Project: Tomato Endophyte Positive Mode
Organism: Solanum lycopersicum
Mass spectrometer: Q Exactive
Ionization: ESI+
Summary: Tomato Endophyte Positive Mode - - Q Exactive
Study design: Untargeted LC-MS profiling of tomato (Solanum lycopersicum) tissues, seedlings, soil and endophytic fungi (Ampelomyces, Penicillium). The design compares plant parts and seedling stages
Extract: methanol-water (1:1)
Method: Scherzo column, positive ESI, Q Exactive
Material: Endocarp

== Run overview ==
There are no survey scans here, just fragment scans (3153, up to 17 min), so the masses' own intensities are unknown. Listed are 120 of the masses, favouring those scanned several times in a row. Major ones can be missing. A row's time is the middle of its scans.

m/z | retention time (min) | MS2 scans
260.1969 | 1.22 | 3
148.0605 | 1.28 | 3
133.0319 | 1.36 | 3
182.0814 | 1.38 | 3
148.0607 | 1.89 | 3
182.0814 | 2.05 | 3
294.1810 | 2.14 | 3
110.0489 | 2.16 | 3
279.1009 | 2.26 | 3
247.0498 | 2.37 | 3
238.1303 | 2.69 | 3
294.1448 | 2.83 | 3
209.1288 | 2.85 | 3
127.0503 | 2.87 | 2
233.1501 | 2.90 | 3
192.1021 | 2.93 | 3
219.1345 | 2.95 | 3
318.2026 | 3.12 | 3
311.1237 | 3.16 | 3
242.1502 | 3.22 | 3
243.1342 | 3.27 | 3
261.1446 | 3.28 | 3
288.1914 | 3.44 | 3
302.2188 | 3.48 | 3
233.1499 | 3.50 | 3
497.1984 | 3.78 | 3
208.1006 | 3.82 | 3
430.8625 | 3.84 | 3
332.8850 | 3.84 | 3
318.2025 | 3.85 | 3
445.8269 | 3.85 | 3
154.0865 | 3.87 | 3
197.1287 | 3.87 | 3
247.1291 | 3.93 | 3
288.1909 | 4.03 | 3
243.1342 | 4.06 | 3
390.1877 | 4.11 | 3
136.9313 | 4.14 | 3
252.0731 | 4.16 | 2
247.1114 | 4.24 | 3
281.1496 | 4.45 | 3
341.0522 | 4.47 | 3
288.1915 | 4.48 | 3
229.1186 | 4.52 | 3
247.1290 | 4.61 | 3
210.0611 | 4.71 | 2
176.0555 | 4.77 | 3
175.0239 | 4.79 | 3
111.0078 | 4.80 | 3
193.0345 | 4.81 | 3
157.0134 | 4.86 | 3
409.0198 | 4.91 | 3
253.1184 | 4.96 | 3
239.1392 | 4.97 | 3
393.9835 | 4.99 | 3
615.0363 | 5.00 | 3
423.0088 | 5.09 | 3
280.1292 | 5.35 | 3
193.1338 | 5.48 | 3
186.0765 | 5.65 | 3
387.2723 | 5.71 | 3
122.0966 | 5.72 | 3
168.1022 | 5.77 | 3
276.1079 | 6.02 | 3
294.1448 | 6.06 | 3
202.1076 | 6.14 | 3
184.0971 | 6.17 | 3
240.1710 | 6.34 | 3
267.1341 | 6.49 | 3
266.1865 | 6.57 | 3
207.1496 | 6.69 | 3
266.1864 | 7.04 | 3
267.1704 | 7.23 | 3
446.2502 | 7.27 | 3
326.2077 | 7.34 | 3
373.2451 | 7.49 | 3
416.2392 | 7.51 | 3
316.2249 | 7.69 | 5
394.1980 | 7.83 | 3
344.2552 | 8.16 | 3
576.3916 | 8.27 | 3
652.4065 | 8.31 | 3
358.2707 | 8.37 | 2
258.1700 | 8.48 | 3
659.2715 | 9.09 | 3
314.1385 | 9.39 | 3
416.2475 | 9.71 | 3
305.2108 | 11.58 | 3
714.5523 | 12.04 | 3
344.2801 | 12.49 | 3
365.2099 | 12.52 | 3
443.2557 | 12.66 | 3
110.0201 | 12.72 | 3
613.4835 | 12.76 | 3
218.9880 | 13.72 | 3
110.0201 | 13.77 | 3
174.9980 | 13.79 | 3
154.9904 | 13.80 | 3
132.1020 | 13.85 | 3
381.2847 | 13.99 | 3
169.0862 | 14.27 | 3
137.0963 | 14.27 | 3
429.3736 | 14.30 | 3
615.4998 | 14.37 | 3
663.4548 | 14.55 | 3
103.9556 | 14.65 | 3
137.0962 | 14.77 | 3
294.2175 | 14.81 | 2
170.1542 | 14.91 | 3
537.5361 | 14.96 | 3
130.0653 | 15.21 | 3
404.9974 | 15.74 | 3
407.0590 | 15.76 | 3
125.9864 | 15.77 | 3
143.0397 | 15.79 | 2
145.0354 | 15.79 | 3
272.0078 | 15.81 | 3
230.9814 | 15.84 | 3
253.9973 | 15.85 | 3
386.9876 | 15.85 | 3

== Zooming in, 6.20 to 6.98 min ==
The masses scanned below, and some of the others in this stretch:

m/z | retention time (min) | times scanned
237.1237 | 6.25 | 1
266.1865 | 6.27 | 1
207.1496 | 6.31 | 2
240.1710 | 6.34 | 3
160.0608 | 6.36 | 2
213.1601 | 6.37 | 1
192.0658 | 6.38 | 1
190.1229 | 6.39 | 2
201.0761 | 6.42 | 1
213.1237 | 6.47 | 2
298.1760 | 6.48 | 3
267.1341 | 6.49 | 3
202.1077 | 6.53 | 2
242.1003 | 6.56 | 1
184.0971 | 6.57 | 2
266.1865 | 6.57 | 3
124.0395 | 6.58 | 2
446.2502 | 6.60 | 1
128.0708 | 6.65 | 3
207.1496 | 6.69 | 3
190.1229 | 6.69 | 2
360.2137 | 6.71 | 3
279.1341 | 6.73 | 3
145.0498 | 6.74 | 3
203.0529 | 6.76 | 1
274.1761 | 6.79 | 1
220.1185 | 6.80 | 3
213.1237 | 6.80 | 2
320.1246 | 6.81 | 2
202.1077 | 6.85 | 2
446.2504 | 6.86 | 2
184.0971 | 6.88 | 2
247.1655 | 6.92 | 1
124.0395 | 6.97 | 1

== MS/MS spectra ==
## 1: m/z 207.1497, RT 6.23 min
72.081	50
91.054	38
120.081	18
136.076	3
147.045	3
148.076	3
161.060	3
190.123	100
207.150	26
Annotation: Ion C12H19N2O+, likely [M+H]+ of C12H18N2O; structure open. (p = 1.00). Likely class: Benzene and substituted derivatives.
Candidates for C12H18N2O [M+H]+, with the chance of each: N-(4-aminobutyl)-2-phenylacetamide, NCCCCNC(=O)Cc1ccccc1 (in silico): 22% | none of these: 78%
Assigned peaks: 207.150 = C12H19N2O+ (precursor) | 190.123 = C12H16NO+ (NH3 lost) | 120.081 = C8H10N+ (C4H9NO lost) | 91.054 = C7H7+ | 72.081 = C4H10N+

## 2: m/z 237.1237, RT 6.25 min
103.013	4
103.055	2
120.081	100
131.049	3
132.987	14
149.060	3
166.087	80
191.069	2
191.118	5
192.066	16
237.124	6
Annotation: Ion C12H17N2O3+, likely [M+H]+ of C12H16N2O3; structure open. (p = 0.98). Likely class: Carboxylic acids and derivatives.
Assigned peaks: 237.124 = C12H17N2O3+ (precursor) | 192.066 = C10H10NO3+ (C2H7N lost) | 191.118 = C11H15N2O+ (CH2O2 lost) | 166.087 = C9H12NO2+ (C3H5NO lost) | 120.081 = C8H10N+

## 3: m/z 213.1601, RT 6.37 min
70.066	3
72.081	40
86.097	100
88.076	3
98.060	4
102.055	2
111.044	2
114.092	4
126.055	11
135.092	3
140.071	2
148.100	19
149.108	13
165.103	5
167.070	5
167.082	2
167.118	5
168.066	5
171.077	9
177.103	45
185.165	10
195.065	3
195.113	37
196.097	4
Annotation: Ion formula C11H21N2O2+; adduct and structure open. (p = 0.93).
Assigned peaks: 185.165 = C10H21N2O+ (CO lost) | 167.118 = C9H15N2O+ (C2H6O lost) | 165.103 = C9H13N2O+ | 149.108 = C9H13N2+ | 148.100 = C9H12N2+• | 126.055 = C6H8NO2+ (C5H13N lost) | 86.097 = C5H12N+ | 72.081 = C4H10N+

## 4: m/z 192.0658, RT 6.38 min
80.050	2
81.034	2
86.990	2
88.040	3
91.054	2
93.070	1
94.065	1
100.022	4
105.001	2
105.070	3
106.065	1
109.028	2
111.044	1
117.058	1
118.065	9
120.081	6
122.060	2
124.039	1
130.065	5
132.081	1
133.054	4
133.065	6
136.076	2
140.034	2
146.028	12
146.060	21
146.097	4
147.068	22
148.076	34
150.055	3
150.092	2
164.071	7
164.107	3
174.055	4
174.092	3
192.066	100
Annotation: Ion formula C10H10NO3+; adduct and structure open. (p = 0.99).
Assigned peaks: 192.066 = C10H10NO3+ (precursor) | 174.055 = C10H8NO2+ (H2O lost) | 164.071 = C9H10NO2+ (CO lost) | 150.055 = C8H8NO2+ (C2H2O lost) | 148.076 = C9H10NO+ (CO2 lost) | 147.068 = C9H9NO+• | 146.060 = C9H8NO+ (CH2O2 lost) | 140.034 = C6H6NO3+ (C4H4 lost) | 136.076 = C8H10NO+ (C2O2 lost) | 133.065 = C9H9O+ (CHNO2 lost) | 130.065 = C9H8N+ (CH2O3 lost) | 122.060 = C7H8NO+ (C3H2O2 lost) | 120.081 = C8H10N+ (C2O3 lost) | 118.065 = C8H8N+ (C2H2O3 lost) | 109.028 = C6H5O2+ (C4H5NO lost) | 105.070 = C8H9+ (C2HNO3 lost) | 91.054 = C7H7+ | 88.040 = C3H6NO2+ | 81.034 = C5H5O+ | 80.050 = C5H6N+

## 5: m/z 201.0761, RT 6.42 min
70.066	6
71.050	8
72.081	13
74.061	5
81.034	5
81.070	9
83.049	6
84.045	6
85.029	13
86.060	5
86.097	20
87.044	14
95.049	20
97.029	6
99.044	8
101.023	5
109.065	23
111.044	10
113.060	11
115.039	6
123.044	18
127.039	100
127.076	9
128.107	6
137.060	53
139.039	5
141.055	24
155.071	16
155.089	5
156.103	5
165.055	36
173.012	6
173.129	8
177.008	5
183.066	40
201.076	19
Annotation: Best formula C9H12O5 as [M+H]+; not identified further.
Assigned peaks: 201.076 = C9H13O5+ (precursor) | 183.066 = C9H11O4+ (H2O lost) | 165.055 = C9H9O3+ (2 H2O lost) | 155.071 = C8H11O3+ (CH2O2 lost) | 141.055 = C7H9O3+ (C2H4O2 lost) | 139.039 = C7H7O3+ (C2H6O2 lost) | 137.060 = C8H9O2+ (CH2O2 + H2O lost) | 127.076 = C7H11O2+ (C2H2O3 lost) | 127.039 = C6H7O3+ (C3H6O2 lost) | 123.044 = C7H7O2+ (C2H6O3 lost) | 115.039 = C5H7O3+ (C4H6O2 lost) | 113.060 = C6H9O2+ (C3H4O3 lost) | 111.044 = C6H7O2+ (C3H6O3 lost) | 109.065 = C7H9O+ (C2H4O4 lost) | 101.023 = C4H5O3+ | 99.044 = C5H7O2+ | 97.029 = C5H5O2+ | 95.049 = C6H7O+ | 87.044 = C4H7O2+ | 85.029 = C4H5O2+ | 83.049 = C5H7O+ | 81.070 = C6H9+ | 81.034 = C5H5O+ | 71.050 = C4H7O+

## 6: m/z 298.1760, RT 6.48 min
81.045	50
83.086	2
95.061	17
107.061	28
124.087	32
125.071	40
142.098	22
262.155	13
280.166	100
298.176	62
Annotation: Ion C14H24N3O4+, likely [M+H]+ of C14H23N3O4; structure open. (p = 0.85).
Candidates for C14H23N3O4 [M+H]+, with the chance of each: O=C(O)CCCCCCC(=O)NC(CO)Cc1cnc[nH]1 (in silico): 17% | none of these: 83%
Assigned peaks: 298.176 = C14H24N3O4+ (precursor) | 280.166 = C14H22N3O3+ (H2O lost) | 262.155 = C14H20N3O2+ (2 H2O lost) | 142.098 = C6H12N3O+ | 125.071 = C6H9N2O+ | 124.087 = C6H10N3+ | 107.061 = C6H7N2+ | 95.061 = C5H7N2+ | 81.045 = C4H5N2+

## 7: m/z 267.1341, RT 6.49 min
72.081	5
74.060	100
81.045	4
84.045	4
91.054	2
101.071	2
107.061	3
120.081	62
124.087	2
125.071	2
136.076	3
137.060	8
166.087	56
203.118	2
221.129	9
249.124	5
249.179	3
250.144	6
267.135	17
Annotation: [M+H]+ of H-Thr-Phe-OH (C13H18N2O4); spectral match. c1cccc(CC(NC(=O)C(N)C(C)O)C(=O)O)c1.
Assigned peaks: 267.135 = C13H19N2O4+ (precursor) | 249.124 = C13H17N2O3+ (H2O lost) | 221.129 = C12H17N2O2+ (CH2O2 lost) | 203.118 = C12H15N2O+ (CH2O2 + H2O lost) | 166.087 = C9H12NO2+ from *NC(Cc1ccccc1)C(=O)O | 137.060 = C8H9O2+ | 136.076 = C8H10NO+ | 120.081 = C8H10N+ phenylalanine immonium | 101.071 = C4H9N2O+ | 91.054 = C7H7+ benzyl/tropylium | 84.045 = C4H6NO+ | 74.060 = C3H8NO+ | 72.081 = C4H10N+

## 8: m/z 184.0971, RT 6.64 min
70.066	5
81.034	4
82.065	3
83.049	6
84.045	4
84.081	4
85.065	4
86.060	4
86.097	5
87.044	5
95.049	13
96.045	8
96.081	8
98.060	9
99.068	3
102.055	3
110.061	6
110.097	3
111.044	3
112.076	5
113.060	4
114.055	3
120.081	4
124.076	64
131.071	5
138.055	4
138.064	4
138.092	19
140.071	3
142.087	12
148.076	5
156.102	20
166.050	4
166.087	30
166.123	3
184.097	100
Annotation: Ion formula C9H14NO3+; adduct and structure open. (p = 0.99).
Assigned peaks: 184.097 = C9H14NO3+ (precursor) | 166.087 = C9H12NO2+ (H2O lost) | 156.102 = C8H14NO2+ (CO lost) | 148.076 = C9H10NO+ (2 H2O lost) | 142.087 = C7H12NO2+ (C2H2O lost) | 140.071 = C7H10NO2+ (C2H4O lost) | 138.092 = C8H12NO+ (CH2O2 lost) | 138.055 = C7H8NO2+ (C2H6O lost) | 131.071 = C6H11O3+ (C3H3N lost) | 124.076 = C7H10NO+ (C2H4O2 lost) | 120.081 = C8H10N+ (CH2O2 + H2O lost) | 114.055 = C5H8NO2+ (C4H6O lost) | 113.060 = C6H9O2+ (C3H5NO lost) | 112.076 = C6H10NO+ (C3H4O2 lost) | 110.097 = C7H12N+ (C2H2O3 lost) | 110.061 = C6H8NO+ (C3H6O2 lost) | 102.055 = C4H8NO2+ (C5H6O lost) | 98.060 = C5H8NO+ (C4H6O2 lost) | 96.081 = C6H10N+ (C3H4O3 lost) | 96.045 = C5H6NO+ (C4H8O2 lost) | 95.049 = C6H7O+ (C3H7NO2 lost) | 87.044 = C4H7O2+ (C5H7NO lost) | 86.097 = C5H12N+ (C4H2O3 lost) | 86.060 = C4H8NO+ (C5H6O2 lost) | 85.065 = C5H9O+ (C4H5NO2 lost) | 84.081 = C5H10N+ | 84.045 = C4H6NO+ | 83.049 = C5H7O+ | 82.065 = C5H8N+ | 81.034 = C5H5O+ | 70.066 = C4H8N+

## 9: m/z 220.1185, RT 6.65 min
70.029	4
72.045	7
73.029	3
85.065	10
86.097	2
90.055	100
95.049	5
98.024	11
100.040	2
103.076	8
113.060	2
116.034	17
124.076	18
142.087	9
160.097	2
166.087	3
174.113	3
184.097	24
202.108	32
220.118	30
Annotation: [M+H]+ of pantothenic acid (C9H17NO5); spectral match. CC(C)(CO)C(O)C(=O)NCCC(=O)O.
Assigned peaks: 220.118 = C9H18NO5+ (precursor) | 202.108 = C9H16NO4+ (H2O lost) | 184.097 = C9H14NO3+ (2 H2O lost) | 174.113 = C8H16NO3+ (CH2O2 lost) | 166.087 = C9H12NO2+ (3 H2O lost) | 160.097 = C7H14NO3+ from *CNC(=O)C(O)C(C)(C)CO | 142.087 = C7H12NO2+ (C2H6O3 lost) | 124.076 = C7H10NO+ | 116.034 = C4H6NO3+ from *C(=O)NCCC(=O)O | 113.060 = C6H9O2+ | 103.076 = C5H11O2+ from *C(O)C(C)(C)CO | 100.040 = C4H6NO2+ | 98.024 = C4H4NO2+ | 95.049 = C6H7O+ | 90.055 = C3H8NO2+ | 86.097 = C5H12N+ | 85.065 = C5H9O+ | 73.029 = C3H5O2+ | 72.045 = C3H6NO+ | 70.029 = C3H4NO+

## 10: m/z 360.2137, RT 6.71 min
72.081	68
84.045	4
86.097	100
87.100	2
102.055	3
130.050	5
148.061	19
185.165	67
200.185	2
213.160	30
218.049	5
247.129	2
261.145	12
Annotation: [M+H]+ of C16H29N3O6; a weak lead is Ile-Val-Glu, CCC(C)C(N)C(=O)NC(C(=O)NC(CCC(=O)O)C(=O)O)C(C)C or something close to it. (p = 0.52).
Candidates for C16H29N3O6 [M+H]+, with the chance of each: Ile-Val-Glu, CCC(C)C(N)C(=O)NC(C(=O)NC(CCC(=O)O)C(=O)O)C(C)C: 29% | Leu-Val-Glu, CC(C)CC(N)C(=O)NC(C(=O)NC(CCC(=O)O)C(=O)O)C(C)C: 6% | Val-Ile-Glu, CCC(C)C(NC(=O)C(N)C(C)C)C(=O)NC(CCC(=O)O)C(=O)O: 4% | none of these: 61%
Assigned peaks: 261.145 = C11H21N2O5+ (C5H9NO lost) | 213.160 = C11H21N2O2+ | 185.165 = C10H21N2O+ | 148.061 = C5H10NO4+ | 130.050 = C5H8NO3+ | 86.097 = C5H12N+ | 72.081 = C4H10N+

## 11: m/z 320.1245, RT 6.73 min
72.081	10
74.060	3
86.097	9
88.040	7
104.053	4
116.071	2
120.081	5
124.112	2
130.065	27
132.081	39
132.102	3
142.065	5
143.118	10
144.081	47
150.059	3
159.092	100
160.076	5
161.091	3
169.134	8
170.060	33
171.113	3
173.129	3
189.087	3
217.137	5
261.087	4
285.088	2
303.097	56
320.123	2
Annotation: [M+H]+ of C15H17N3O5; a weak lead is Tryptophyl-Aspartate, NC(Cc1c[nH]c2ccccc12)C(=O)NC(CC(=O)O)C(=O)O or something close to it. (p = 0.70). Likely class: Carboxylic acids and derivatives.
Assigned peaks: 320.123 = C15H18N3O5+ (precursor) | 303.097 = C15H15N2O5+ (NH3 lost) | 261.087 = C13H13N2O4+ (C2H5NO lost) | 170.060 = C11H8NO+ | 160.076 = C10H10NO+ | 159.092 = C10H11N2+ | 144.081 = C10H10N+ | 142.065 = C10H8N+ | 132.081 = C9H10N+ | 130.065 = C9H8N+ | 120.081 = C8H10N+ | 88.040 = C3H6NO2+ | 86.097 = C5H12N+ | 72.081 = C4H10N+

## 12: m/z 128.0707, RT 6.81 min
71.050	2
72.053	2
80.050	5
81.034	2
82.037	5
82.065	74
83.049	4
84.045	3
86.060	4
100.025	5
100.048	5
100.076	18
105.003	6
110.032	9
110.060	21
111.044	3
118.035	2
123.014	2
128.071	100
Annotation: Ion formula C6H10NO2+; adduct and structure open. (p = 1.00).
Assigned peaks: 128.071 = C6H10NO2+ (precursor) | 111.044 = C6H7O2+ (NH3 lost) | 110.060 = C6H8NO+ (H2O lost) | 100.076 = C5H10NO+ (CO lost) | 86.060 = C4H8NO+ (C2H2O lost) | 83.049 = C5H7O+ (CH3NO lost) | 82.065 = C5H8N+ (CH2O2 lost) | 80.050 = C5H6N+ (CH4O2 lost)

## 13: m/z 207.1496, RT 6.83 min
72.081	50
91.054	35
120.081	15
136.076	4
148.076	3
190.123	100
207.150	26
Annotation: Ion C12H19N2O+, likely [M+H]+ of C12H18N2O; structure open. (p = 1.00).
Candidates for C12H18N2O [M+H]+, with the chance of each: N-(4-aminobutyl)-2-phenylacetamide, NCCCCNC(=O)Cc1ccccc1 (in silico): 22% | none of these: 78%
Assigned peaks: 207.150 = C12H19N2O+ (precursor) | 190.123 = C12H16NO+ (NH3 lost) | 120.081 = C8H10N+ (C4H9NO lost) | 91.054 = C7H7+ | 72.081 = C4H10N+

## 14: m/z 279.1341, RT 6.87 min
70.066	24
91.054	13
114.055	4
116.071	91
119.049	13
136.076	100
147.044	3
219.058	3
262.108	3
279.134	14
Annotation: C14H18N2O4, seen as [M+H]+. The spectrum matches tyrosyl-proline, NC(Cc1ccc(O)cc1)C(=O)N1CCCC1C(=O)O (MSI level 2).
Assigned peaks: 279.134 = C14H19N2O4+ (precursor) | 262.108 = C14H16NO4+ (NH3 lost) | 147.044 = C9H7O2+ | 136.076 = C8H10NO+ tyrosine immonium | 119.049 = C8H7O+ | 116.071 = C5H10NO2+ from *N1CCCC1C(=O)O | 114.055 = C5H8NO2+ from *N1CCCC1C(=O)O | 91.054 = C7H7+ benzyl/tropylium | 70.066 = C4H8N+ pyrrolinium (proline/pyrrolidine immonium)

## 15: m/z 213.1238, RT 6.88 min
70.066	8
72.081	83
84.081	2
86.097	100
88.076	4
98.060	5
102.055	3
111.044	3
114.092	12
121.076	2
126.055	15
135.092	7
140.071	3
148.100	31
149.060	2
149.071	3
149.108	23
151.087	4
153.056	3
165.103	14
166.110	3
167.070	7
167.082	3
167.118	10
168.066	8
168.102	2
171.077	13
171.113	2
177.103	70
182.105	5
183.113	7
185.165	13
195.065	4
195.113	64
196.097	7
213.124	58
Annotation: Ion C10H17N2O3+, likely [M+H]+ of C10H16N2O3; structure open. (p = 0.93).
Candidates for C10H16N2O3 [M+H]+, with the chance of each: OCCc1cnc(CCO)c(CCO)n1 (in silico): 14% | 2-[2,6-bis(2-hydroxyethyl)pyrimidin-4-yl]ethanol, OCCc1cc(CCO)nc(CCO)n1: 4% | none of these: 82%
Assigned peaks: 213.124 = C10H17N2O3+ (precursor) | 196.097 = C10H14NO3+ (NH3 lost) | 195.113 = C10H15N2O2+ (H2O lost) | 183.113 = C9H15N2O2+ (CH2O lost) | 177.103 = C10H13N2O+ (2 H2O lost) | 171.077 = C7H11N2O3+ (C3H6 lost) | 168.066 = C8H10NO3+ (C2H7N lost) | 167.118 = C9H15N2O+ (CH2O2 lost) | 167.070 = C9H11O3+ (CH6N2 lost) | 165.103 = C9H13N2O+ (CH4O2 lost) | 151.087 = C8H11N2O+ (C2H6O2 lost) | 149.108 = C9H13N2+ (CH2O2 + H2O lost) | 148.100 = C9H12N2+• | 135.092 = C8H11N2+ (C2H6O3 lost) | 126.055 = C6H8NO2+ (C4H9NO lost) | 114.092 = C6H12NO+ (C4H5NO2 lost) | 98.060 = C5H8NO+ | 86.097 = C5H12N+ | 72.081 = C4H10N+ | 70.066 = C4H8N+

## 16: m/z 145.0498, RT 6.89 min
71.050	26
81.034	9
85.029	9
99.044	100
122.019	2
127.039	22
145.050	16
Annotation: Ion formula C6H9O4+; adduct and structure open. (p = 1.00).
Assigned peaks: 145.050 = C6H9O4+ (precursor) | 127.039 = C6H7O3+ (H2O lost) | 99.044 = C5H7O2+ (CH2O2 lost) | 85.029 = C4H5O2+ (C2H4O2 lost) | 81.034 = C5H5O+ (CH2O2 + H2O lost) | 71.050 = C4H7O+ (C2H2O3 lost)

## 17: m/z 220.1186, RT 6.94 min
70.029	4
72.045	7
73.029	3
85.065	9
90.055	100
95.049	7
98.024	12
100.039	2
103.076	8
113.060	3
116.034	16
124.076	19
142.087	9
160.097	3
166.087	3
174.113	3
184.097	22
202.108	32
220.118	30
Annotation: Putatively pantothenic acid (C9H17NO5, [M+H]+): CC(C)(CO)C(O)C(=O)NCCC(=O)O.
Assigned peaks: 220.118 = C9H18NO5+ (precursor) | 202.108 = C9H16NO4+ (H2O lost) | 184.097 = C9H14NO3+ (2 H2O lost) | 174.113 = C8H16NO3+ (CH2O2 lost) | 166.087 = C9H12NO2+ (3 H2O lost) | 160.097 = C7H14NO3+ from *CNC(=O)C(O)C(C)(C)CO | 142.087 = C7H12NO2+ (C2H6O3 lost) | 124.076 = C7H10NO+ | 116.034 = C4H6NO3+ from *C(=O)NCCC(=O)O | 113.060 = C6H9O2+ | 103.076 = C5H11O2+ from *C(O)C(C)(C)CO | 100.039 = C4H6NO2+ | 98.024 = C4H4NO2+ | 95.049 = C6H7O+ | 90.055 = C3H8NO2+ | 85.065 = C5H9O+ | 73.029 = C3H5O2+ | 72.045 = C3H6NO+ | 70.029 = C3H4NO+

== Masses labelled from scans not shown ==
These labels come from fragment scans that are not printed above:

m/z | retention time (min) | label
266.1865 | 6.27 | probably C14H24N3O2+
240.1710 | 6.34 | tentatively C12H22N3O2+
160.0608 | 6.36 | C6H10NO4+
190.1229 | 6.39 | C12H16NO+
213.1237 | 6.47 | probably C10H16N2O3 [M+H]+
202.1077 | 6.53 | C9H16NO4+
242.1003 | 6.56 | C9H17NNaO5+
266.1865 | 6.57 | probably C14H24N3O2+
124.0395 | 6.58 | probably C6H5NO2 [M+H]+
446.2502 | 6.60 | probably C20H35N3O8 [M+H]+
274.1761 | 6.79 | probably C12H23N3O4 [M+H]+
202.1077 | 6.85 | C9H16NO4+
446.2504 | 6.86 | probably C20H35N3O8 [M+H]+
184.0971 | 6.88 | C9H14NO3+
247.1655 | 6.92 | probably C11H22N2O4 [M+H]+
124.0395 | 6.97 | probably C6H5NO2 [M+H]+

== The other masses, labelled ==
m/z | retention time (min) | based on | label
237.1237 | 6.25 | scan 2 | probably C12H16N2O3 [M+H]+
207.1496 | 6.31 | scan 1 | probably C12H18N2O [M+H]+
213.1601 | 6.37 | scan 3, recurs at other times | C11H21N2O2+ (perhaps background, or a peak's tail)
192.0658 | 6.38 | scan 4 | C10H10NO3+
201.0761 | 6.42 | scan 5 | probably C9H12O5 [M+H]+
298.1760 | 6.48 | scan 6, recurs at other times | probably C14H23N3O4 [M+H]+ (perhaps background, or a peak's tail)
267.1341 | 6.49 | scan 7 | putatively H-Thr-Phe-OH, C13H18N2O4 [M+H]+
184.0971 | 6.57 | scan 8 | C9H14NO3+
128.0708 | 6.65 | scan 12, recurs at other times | C6H10NO2+ (perhaps background, or a peak's tail)
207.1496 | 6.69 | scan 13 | probably C12H18N2O [M+H]+
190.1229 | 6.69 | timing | probably [M+H-NH3]+ of the molecule that gives 207.1496 (C12H18N2O)
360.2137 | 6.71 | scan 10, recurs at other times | tentatively Ile-Val-Glu or an isomer, C16H29N3O6 [M+H]+ (perhaps background, or a peak's tail)
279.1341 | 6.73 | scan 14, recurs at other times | putatively tyrosyl-proline, C14H18N2O4 [M+H]+ (perhaps background, or a peak's tail)
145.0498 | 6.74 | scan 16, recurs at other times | C6H9O4+ (perhaps background, or a peak's tail)
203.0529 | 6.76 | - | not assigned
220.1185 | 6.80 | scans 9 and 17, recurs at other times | putatively pantothenic acid, C9H17NO5 [M+H]+ (perhaps background, or a peak's tail)
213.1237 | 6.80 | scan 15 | probably C10H16N2O3 [M+H]+
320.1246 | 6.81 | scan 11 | tentatively Tryptophyl-Aspartate or an isomer, C15H17N3O5 [M+H]+

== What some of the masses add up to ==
- At 6.69 min, 2 masses probably come from one molecule, C12H18N2O: 207.1496 [M+H]+ and 190.1229 [M+H-NH3]+.